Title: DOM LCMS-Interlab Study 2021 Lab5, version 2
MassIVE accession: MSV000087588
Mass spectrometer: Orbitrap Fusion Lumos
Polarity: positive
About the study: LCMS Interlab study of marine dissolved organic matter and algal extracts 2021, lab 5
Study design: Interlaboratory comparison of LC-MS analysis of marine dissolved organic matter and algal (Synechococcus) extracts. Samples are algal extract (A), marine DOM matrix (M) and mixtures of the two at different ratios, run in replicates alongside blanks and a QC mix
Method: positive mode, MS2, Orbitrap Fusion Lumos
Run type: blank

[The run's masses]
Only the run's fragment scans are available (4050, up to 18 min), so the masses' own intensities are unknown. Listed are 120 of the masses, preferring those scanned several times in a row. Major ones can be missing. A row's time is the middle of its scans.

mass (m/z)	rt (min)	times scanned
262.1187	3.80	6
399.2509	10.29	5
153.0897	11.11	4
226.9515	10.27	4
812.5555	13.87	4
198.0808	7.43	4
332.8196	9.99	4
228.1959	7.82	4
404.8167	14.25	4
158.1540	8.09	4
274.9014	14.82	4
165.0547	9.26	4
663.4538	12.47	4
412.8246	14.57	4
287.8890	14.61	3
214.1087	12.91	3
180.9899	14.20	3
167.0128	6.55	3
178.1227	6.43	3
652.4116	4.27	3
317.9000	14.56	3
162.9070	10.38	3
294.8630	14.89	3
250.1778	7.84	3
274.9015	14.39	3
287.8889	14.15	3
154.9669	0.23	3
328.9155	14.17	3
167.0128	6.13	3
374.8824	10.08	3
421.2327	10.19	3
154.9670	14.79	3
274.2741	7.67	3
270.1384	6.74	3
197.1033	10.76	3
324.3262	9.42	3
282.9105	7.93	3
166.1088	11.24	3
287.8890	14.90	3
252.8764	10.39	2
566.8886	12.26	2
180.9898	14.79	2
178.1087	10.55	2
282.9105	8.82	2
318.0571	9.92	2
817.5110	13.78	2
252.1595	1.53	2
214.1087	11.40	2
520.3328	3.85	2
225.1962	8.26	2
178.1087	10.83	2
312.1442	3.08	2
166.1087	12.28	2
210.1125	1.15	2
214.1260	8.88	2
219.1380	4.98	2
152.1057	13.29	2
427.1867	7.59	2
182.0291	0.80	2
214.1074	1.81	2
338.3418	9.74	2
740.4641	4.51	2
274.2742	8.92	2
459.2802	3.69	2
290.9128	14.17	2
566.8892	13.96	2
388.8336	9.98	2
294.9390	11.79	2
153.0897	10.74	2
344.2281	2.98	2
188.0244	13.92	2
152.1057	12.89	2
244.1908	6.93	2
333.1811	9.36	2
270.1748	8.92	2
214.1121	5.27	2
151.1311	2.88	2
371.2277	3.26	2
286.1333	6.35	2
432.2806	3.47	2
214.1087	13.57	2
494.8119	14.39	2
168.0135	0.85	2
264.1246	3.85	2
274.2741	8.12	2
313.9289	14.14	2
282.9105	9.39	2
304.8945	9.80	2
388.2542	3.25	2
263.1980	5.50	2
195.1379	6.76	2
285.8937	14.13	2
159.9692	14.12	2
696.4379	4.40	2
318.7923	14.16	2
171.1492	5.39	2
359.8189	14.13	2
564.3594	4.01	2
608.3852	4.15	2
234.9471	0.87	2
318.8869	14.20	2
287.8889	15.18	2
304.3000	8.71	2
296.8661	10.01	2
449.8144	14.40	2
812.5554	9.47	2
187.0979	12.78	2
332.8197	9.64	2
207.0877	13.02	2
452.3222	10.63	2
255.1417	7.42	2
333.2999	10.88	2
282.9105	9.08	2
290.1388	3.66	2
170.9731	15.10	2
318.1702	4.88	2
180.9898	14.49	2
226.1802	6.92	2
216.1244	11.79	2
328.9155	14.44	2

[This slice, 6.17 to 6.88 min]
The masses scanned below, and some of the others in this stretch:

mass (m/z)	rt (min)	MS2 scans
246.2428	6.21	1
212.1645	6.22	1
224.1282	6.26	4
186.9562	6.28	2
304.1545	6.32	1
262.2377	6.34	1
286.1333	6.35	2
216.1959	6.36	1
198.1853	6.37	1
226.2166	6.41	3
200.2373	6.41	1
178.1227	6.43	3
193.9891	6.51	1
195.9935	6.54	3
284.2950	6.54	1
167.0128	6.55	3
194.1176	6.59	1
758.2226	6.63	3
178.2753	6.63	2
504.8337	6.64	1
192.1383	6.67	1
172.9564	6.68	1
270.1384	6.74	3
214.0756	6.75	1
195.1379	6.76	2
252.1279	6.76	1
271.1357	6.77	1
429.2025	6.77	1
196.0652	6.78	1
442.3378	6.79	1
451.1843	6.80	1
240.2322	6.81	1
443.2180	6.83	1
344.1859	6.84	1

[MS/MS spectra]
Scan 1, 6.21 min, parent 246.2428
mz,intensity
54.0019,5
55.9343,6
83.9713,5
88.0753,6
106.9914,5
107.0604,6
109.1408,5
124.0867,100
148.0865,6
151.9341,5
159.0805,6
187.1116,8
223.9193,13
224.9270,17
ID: Tentative composition C14H32NO2+. Much of the strong signal is not assigned to this ion.

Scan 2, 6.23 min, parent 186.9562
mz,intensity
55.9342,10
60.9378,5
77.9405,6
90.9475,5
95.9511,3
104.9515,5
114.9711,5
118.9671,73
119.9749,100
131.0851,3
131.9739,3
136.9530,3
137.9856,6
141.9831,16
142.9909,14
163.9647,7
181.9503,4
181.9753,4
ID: Reads as inorganic or metal-containing ion. (p = 0.80)

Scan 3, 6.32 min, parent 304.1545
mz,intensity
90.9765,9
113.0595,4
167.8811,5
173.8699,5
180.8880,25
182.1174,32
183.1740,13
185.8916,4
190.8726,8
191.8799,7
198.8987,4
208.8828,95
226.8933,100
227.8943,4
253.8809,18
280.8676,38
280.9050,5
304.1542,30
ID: Tentative composition C17H22NO4+. Another ion of the same compound would help confirm this. Much of the strong signal is not assigned to this ion.

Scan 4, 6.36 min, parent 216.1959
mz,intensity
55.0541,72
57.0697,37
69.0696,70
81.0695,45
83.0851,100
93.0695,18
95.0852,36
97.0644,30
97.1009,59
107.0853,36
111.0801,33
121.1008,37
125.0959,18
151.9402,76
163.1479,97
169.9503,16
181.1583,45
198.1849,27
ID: The ion is C12H26NO2+. (p = 1.00).
Peak assignments: 55.0541: C4H7+; 57.0697: C4H9+; 69.0696: C5H9+; 81.0695: C6H9+; 83.0851: C6H11+; 93.0695: C7H9+; 95.0852: C7H11+; 97.0644: C6H9O+; 97.1009: C7H13+; 107.0853: C8H11+; 111.0801: C7H11O+; 121.1008: C9H13+; 163.1479: C12H19+ loss of 2 H2O + NH3; 181.1583: C12H21O+ loss of H2O + NH3; 198.1849: C12H24NO+ loss of H2O
Candidates for C12H25NO2 [M+H]+, with the chance of each: 15% 12-hydroxydodecanamide, NC(=O)CCCCCCCCCCCO; 7% 3-hydroxydodecanamide, CCCCCCCCCC(O)CC(N)=O; 78% other

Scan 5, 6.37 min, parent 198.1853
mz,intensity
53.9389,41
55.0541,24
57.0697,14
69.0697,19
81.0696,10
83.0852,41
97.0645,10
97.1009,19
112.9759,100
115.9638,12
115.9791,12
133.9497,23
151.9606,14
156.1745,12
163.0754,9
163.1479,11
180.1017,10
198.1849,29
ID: Ion C12H24NO+, likely [M+H]+ of C12H23NO; structure open.

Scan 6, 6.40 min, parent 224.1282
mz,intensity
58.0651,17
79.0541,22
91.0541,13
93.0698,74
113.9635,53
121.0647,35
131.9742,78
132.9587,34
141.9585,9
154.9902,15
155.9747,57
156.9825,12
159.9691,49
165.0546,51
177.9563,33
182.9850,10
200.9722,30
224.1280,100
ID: Tentative composition C12H18NO3+. Much of the strong signal is not assigned to this ion.

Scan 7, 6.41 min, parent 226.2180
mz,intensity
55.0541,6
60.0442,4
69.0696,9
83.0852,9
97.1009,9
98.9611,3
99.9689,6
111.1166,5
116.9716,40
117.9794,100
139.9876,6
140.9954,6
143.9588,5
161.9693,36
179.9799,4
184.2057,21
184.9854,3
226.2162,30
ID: By mass alone: 111.1166 C8H15+, 97.1009 C7H13+, 83.0852 C6H11+, 69.0696 C5H9+, 55.0541 C4H7+.

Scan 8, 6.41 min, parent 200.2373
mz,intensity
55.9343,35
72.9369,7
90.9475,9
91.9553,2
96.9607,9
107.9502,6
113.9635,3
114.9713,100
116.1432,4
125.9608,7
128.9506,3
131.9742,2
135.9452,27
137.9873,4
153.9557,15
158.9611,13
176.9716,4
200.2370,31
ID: Tentative composition C13H30N+. This spectrum alone may not be enough to confirm it. Much of the strong signal is not assigned to this ion.

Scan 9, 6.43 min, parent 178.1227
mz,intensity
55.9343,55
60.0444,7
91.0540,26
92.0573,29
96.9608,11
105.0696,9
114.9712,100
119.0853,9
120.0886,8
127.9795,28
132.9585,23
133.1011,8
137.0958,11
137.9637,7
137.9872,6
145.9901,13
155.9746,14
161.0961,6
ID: The ion is C11H16NO+. This scan alone may not settle the call. Much of the strong signal is not assigned to this ion.

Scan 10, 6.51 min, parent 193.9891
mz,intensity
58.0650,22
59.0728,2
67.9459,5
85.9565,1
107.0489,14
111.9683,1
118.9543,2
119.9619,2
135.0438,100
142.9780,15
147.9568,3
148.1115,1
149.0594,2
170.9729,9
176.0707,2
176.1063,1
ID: Likely calcium adduct ion: CaC4H9NO3Cl+. (p = 0.58)

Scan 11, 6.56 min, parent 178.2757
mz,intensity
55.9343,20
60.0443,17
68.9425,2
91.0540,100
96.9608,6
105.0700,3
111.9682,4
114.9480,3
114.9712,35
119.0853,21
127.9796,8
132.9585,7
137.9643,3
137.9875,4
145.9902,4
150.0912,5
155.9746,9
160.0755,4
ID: Unknown.

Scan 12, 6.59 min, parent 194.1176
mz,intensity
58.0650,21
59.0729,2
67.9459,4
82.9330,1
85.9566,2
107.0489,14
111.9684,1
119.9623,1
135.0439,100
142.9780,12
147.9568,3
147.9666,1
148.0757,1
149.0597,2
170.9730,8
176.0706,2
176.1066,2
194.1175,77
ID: Ion C11H16NO2+, likely [M]+ of C11H16NO2; structure open. (p = 0.86).
Peak assignments: 58.0650: C3H8N+; 107.0489: C7H7O+ loss of C4H9NO; 135.0439: C8H7O2+ loss of C3H9N; 194.1175: precursor
Candidates for C11H16NO2 [M]+, with the chance of each: 57% (4-carboxyphenyl)methyl-trimethylazanium, C[N+](C)(C)Cc1ccc(C(=O)O)cc1; 6% (3-carboxyphenyl)methyl-trimethylazanium, C[N+](C)(C)Cc1cccc(C(=O)O)c1; 37% other

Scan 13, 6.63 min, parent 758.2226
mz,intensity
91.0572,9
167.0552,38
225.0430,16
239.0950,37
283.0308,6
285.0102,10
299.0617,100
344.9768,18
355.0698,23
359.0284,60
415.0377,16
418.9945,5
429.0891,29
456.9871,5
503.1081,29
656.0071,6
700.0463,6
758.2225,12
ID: Reads as siloxane background ion. (p = 0.95)

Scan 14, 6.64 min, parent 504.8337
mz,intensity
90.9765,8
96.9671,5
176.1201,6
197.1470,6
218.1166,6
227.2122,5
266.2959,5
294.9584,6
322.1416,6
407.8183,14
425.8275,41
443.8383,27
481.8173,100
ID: Reads as inorganic or metal-containing ion. (p = 0.80)

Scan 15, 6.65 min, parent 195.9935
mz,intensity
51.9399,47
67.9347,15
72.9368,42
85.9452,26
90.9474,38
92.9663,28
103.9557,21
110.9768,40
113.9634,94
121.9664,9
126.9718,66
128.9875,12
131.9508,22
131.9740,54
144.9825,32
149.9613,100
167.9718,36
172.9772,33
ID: Reads as inorganic or metal-containing ion. (p = 0.80)

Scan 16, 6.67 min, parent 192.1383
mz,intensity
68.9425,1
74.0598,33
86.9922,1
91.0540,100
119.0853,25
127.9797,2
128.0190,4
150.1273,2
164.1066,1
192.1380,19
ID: Ion C12H18NO+, likely [M+H]+ of C12H17NO; structure open. (p = 0.98).
Peak assignments: 74.0598: C3H8NO+; 91.0540: C7H7+; 119.0853: C9H11+ loss of C3H7NO; 192.1380: precursor
Candidates for C12H17NO [M+H]+, with the chance of each: 48% N-methyl-N-(1-phenylpropan-2-yl)acetamide, CC(=O)N(C)C(C)Cc1ccccc1; 52% other

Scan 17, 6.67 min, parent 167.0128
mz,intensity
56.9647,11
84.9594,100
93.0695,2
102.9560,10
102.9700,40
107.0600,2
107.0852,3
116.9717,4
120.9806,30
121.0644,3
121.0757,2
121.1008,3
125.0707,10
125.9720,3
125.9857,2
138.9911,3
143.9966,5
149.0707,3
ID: Reads as inorganic or metal-containing ion. (p = 0.80)

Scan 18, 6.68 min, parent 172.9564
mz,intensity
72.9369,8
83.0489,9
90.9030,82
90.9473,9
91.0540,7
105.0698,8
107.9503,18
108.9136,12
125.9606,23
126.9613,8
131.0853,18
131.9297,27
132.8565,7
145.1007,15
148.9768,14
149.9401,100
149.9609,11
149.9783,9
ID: Reads as inorganic or metal-containing ion. (p = 0.65)

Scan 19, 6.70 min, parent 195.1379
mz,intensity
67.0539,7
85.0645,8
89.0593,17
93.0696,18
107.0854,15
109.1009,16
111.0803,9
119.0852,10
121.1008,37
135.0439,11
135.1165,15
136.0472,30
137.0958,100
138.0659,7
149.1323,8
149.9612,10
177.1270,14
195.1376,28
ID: The ion is C12H19O2+. This scan alone may not settle the call. (p = 0.98).
Peak assignments: 67.0539: C5H7+; 85.0645: C5H9O+; 93.0696: C7H9+; 107.0854: C8H11+ loss of C4H8O2; 109.1009: C8H13+ loss of C4H6O2; 111.0803: C7H11O+ loss of C5H8O; 119.0852: C9H11+ loss of C3H8O2; 121.1008: C9H13+ loss of C3H6O2; 135.1165: C10H15+ loss of C2H4O2; 137.0958: C9H13O+ loss of C3H6O; 149.1323: C11H17+ loss of CH2O2; 177.1270: C12H17O+ loss of H2O; 195.1376: precursor
Candidates for C12H18O2 [M+H]+, with the chance of each: 10% 3,4,4-trimethyl-5-(2-oxopropyl)cyclohex-2-en-1-one, CC(=O)CC1CC(=O)C=C(C)C1(C)C; 6% 7,7-dimethyl-1-(2-oxopropyl)bicyclo[2.2.1]heptan-2-one, CC(=O)CC12CCC(CC1=O)C2(C)C; 84% other

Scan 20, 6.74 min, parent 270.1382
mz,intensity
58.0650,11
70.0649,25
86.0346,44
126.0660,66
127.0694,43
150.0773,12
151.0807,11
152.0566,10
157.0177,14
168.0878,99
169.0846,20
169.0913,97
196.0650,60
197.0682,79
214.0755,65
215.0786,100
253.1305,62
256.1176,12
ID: Tentative composition C11H20N5OS+. (p = 0.77).
Peak assignments: 58.0650: C3H8N+; 70.0649: C4H8N+; 126.0660: C5H8N3O+; 150.0773: C6H8N5+; 152.0566: C5H6N5O+; 157.0177: C4H5N4OS+; 168.0878: C6H10N5O+; 196.0650: C7H10N5S+ loss of C4H10O; 214.0755: C7H12N5OS+ loss of C4H8

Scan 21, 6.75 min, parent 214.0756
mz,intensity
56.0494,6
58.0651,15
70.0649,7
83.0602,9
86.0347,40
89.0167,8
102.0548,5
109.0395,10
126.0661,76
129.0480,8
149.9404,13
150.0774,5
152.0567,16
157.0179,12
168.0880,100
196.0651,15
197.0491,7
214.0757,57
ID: Ion C7H12N5OS+, likely [M+H]+ of C7H11N5OS; structure open. (p = 0.77).
Peak assignments: 56.0494: C3H6N+; 58.0651: C3H8N+; 70.0649: C4H8N+; 83.0602: C4H7N2+; 89.0167: C2H5N2S+; 109.0395: C5H5N2O+; 126.0661: C5H8N3O+ loss of C2H4N2S; 129.0480: C5H9N2S+ loss of C2H3N3O; 150.0774: C6H8N5+ loss of CH4OS; 152.0567: C5H6N5O+ loss of C2H6S; 157.0179: C4H5N4OS+ loss of C3H7N; 168.0880: C6H10N5O+ loss of CH2S; 196.0651: C7H10N5S+ loss of H2O; 197.0491: C7H9N4OS+ loss of NH3; 214.0757: precursor

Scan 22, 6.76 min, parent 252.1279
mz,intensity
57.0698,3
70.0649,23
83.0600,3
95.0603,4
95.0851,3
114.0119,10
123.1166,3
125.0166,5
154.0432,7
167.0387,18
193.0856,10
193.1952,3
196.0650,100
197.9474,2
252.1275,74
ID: The ion is C11H18N5S+. (p = 0.99).
Peak assignments: 70.0649: C4H8N+; 95.0603: C5H7N2+; 114.0119: C3H4N3S+; 125.0166: C5H5N2S+; 154.0432: C6H8N3S+ loss of C5H10N2; 167.0387: C6H7N4S+ loss of C5H11N; 196.0650: C7H10N5S+ loss of C4H8; 252.1275: precursor

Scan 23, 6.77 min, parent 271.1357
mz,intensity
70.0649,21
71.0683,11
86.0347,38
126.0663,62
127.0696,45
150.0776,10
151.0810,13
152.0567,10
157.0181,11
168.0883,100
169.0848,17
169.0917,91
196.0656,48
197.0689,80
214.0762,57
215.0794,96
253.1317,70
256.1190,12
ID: By mass alone: 150.0776 C6H8N5+, 70.0649 C4H8N+.

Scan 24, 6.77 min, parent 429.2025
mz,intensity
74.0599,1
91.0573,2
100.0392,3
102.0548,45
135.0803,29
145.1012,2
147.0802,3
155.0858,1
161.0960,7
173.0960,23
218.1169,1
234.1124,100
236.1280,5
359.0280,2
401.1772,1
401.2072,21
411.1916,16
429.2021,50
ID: Ion C23H29N2O6+, likely [M+H]+ of C23H28N2O6; structure open. (p = 0.83).
Peak assignments: 102.0548: C4H8NO2+; 135.0803: C9H11O+; 161.0960: C11H13O+; 173.0960: C12H13O+; 234.1124: C13H16NO3+; 236.1280: C13H18NO3+; 401.2072: C22H29N2O5+ loss of CO; 411.1916: C23H27N2O5+ loss of H2O; 429.2021: precursor
Candidates for C23H28N2O6 [M+H]+, with the chance of each: 15% CC(C)(c1ccc(OCC(O)CNC=O)cc1)c1ccc(OCC2CNC(=O)O2)cc1 (in silico); 85% other

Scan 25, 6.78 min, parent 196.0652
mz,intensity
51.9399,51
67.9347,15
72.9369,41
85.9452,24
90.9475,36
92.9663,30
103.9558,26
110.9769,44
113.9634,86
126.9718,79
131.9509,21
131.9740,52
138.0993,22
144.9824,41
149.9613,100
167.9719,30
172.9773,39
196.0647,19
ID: Tentative composition C7H10N5S+. Another ion of the same compound would help confirm this. Much of the strong signal is not assigned to this ion.

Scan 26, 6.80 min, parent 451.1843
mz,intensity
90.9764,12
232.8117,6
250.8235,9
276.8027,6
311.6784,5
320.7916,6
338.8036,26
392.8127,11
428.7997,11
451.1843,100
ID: Elutes with scan 24, and together they fit one molecule, C23H28N2O6, as [M+H]+ there and [M+Na]+ here. So this ion is probably C23H28N2NaO6+.

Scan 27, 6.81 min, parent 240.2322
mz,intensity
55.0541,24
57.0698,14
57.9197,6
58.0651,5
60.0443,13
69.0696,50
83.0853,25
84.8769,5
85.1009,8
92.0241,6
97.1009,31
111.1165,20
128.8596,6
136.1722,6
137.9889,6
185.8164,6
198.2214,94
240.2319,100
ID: The ion is C15H30NO+. (p = 1.00).
Peak assignments: 55.0541: C4H7+; 57.0698: C4H9+; 58.0651: C3H8N+; 60.0443: C2H6NO+; 69.0696: C5H9+; 83.0853: C6H11+; 85.1009: C6H13+; 97.1009: C7H13+; 111.1165: C8H15+; 198.2214: C13H28N+ loss of C2H2O; 240.2319: precursor

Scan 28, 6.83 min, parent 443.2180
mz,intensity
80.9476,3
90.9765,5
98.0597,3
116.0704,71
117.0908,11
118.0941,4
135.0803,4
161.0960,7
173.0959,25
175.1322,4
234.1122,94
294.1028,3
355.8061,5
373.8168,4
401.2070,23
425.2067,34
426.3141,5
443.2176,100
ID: The ion is C24H31N2O6+. (p = 0.99).
Peak assignments: 116.0704: C5H10NO2+; 117.0908: C6H13O2+; 135.0803: C9H11O+; 161.0960: C11H13O+; 173.0959: C12H13O+; 175.1322: C9H19O3+; 234.1122: C13H16NO3+; 401.2070: C22H29N2O5+ loss of C2H2O; 425.2067: C24H29N2O5+ loss of H2O; 443.2176: precursor

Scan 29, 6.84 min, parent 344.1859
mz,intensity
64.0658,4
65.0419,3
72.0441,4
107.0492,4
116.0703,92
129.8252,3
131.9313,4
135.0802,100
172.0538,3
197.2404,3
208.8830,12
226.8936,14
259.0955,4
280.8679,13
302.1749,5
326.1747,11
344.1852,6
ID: The ion is C20H26NO4+. (p = 1.00).
Peak assignments: 72.0441: C3H6NO+; 116.0703: C5H10NO2+; 135.0802: C9H11O+; 259.0955: C15H15O4+ loss of C5H11N; 302.1749: C18H24NO3+ loss of C2H2O; 326.1747: C20H24NO3+ loss of H2O; 344.1852: precursor

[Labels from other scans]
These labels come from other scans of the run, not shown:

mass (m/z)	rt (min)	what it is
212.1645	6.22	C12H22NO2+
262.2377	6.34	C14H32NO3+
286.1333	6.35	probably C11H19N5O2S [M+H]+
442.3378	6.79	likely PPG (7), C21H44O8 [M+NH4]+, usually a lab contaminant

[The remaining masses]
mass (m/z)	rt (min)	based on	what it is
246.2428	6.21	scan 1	tentatively C14H32NO2+ (the spectrum may be mixed)
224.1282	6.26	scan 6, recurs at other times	tentatively C12H18NO3+ (the spectrum may be mixed) (perhaps background, or a peak's tail)
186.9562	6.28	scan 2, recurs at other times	probably an inorganic or metal-containing ion (perhaps background, or a peak's tail)
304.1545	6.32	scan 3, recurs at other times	tentatively C17H22NO4+ (the spectrum may be mixed) (perhaps background, or a peak's tail)
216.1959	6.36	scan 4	C12H26NO2+
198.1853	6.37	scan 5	probably C12H23NO [M+H]+
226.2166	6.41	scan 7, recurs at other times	unknown (perhaps background, or a peak's tail)
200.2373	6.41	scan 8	tentatively C13H30N+ (the spectrum may be mixed)
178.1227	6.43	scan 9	probably C11H16NO+ (the spectrum may be mixed)
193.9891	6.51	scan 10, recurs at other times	probably a calcium adduct ion (perhaps background, or a peak's tail)
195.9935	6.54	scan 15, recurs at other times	probably an inorganic or metal-containing ion (perhaps background, or a peak's tail)
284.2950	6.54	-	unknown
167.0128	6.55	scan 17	probably an inorganic or metal-containing ion
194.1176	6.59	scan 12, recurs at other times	probably C11H16NO2 [M]+ (perhaps background, or a peak's tail)
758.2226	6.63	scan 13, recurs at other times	probably a siloxane background ion (perhaps background, or a peak's tail)
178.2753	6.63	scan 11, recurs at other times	unknown (perhaps background, or a peak's tail)
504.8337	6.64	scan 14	probably an inorganic or metal-containing ion
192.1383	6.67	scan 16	probably C12H17NO [M+H]+
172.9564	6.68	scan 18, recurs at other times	probably an inorganic or metal-containing ion (perhaps background, or a peak's tail)
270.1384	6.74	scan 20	tentatively C11H20N5OS+
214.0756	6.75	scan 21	probably C7H11N5OS [M+H]+
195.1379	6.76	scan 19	probably C12H19O2+
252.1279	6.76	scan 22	C11H18N5S+
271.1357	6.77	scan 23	unknown
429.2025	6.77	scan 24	probably C23H28N2O6 [M+H]+
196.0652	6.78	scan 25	tentatively C7H10N5S+ (the spectrum may be mixed)
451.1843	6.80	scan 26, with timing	probably [M+Na]+ of the molecule that gives 429.2025 (C23H28N2O6)
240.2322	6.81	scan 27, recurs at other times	C15H30NO+ (perhaps background, or a peak's tail)
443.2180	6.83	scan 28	C24H31N2O6+
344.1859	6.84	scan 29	C20H26NO4+

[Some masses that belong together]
- At 6.77 min, 2 masses probably come from one molecule, C23H28N2O6: 429.2025 [M+H]+ and 451.1843 [M+Na]+.